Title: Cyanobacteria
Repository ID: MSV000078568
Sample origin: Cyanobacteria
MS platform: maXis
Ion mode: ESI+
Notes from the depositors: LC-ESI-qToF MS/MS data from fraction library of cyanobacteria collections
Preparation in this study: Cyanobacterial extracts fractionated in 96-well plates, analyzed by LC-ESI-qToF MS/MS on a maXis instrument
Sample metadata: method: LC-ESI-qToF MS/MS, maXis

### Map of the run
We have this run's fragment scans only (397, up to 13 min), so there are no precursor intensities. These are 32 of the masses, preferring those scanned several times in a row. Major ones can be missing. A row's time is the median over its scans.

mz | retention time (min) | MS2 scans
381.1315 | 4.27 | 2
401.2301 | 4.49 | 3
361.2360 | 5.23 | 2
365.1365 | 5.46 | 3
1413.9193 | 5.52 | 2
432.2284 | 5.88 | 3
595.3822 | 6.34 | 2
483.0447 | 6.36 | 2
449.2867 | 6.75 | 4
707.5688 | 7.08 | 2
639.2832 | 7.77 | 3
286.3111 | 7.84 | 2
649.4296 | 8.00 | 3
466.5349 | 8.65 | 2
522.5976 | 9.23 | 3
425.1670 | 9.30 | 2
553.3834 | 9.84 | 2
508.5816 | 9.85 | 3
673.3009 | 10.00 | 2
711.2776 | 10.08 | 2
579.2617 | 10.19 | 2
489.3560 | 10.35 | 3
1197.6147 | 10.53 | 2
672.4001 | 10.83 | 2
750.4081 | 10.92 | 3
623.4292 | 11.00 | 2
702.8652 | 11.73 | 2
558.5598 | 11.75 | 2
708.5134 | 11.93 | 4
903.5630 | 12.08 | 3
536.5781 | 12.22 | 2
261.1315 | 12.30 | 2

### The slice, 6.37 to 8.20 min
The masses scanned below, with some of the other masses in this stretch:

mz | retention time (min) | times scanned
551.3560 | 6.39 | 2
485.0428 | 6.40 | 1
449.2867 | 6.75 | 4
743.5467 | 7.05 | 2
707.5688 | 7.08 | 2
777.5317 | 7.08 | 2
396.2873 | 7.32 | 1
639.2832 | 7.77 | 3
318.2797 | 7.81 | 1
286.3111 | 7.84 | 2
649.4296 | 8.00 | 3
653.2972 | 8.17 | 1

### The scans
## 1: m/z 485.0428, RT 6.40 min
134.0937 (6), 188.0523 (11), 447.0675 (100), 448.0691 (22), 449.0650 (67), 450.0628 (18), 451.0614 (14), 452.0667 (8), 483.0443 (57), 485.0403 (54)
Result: Tentative composition C20H23Cl3N2NaO2S+. The selected precursor is its M+2 isotope peak.

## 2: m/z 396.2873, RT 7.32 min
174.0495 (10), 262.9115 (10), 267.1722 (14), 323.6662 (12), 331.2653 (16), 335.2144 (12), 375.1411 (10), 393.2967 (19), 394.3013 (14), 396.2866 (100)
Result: Tentative composition C24H39NNaO2+. Another ion of the same compound would help confirm this.

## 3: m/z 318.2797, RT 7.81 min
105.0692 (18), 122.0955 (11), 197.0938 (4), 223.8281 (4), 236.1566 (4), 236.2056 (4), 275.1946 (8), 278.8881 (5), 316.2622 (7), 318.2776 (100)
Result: Tentative composition C21H36NO+.

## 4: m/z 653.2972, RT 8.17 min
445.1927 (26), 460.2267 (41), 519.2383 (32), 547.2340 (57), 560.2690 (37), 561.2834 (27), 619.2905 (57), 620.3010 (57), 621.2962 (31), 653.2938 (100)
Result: Tentative composition C37H41N4O7+. This spectrum alone may not be enough to confirm it.
Peak assignments:
653.2938 C37H41N4O7+ precursor
547.2340 C33H31N4O4+

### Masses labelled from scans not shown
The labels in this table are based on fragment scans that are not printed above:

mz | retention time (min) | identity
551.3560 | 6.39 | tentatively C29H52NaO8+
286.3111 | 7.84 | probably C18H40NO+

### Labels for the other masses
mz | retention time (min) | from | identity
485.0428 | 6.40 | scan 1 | perhaps an isotope peak of C20H23Cl3N2NaO2S+
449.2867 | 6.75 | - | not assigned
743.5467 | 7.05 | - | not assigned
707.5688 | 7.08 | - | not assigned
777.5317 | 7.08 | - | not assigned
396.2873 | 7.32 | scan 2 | tentatively C24H39NNaO2+
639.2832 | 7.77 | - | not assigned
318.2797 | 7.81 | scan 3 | tentatively C21H36NO+
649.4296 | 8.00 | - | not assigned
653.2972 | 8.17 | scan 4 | tentatively C37H41N4O7+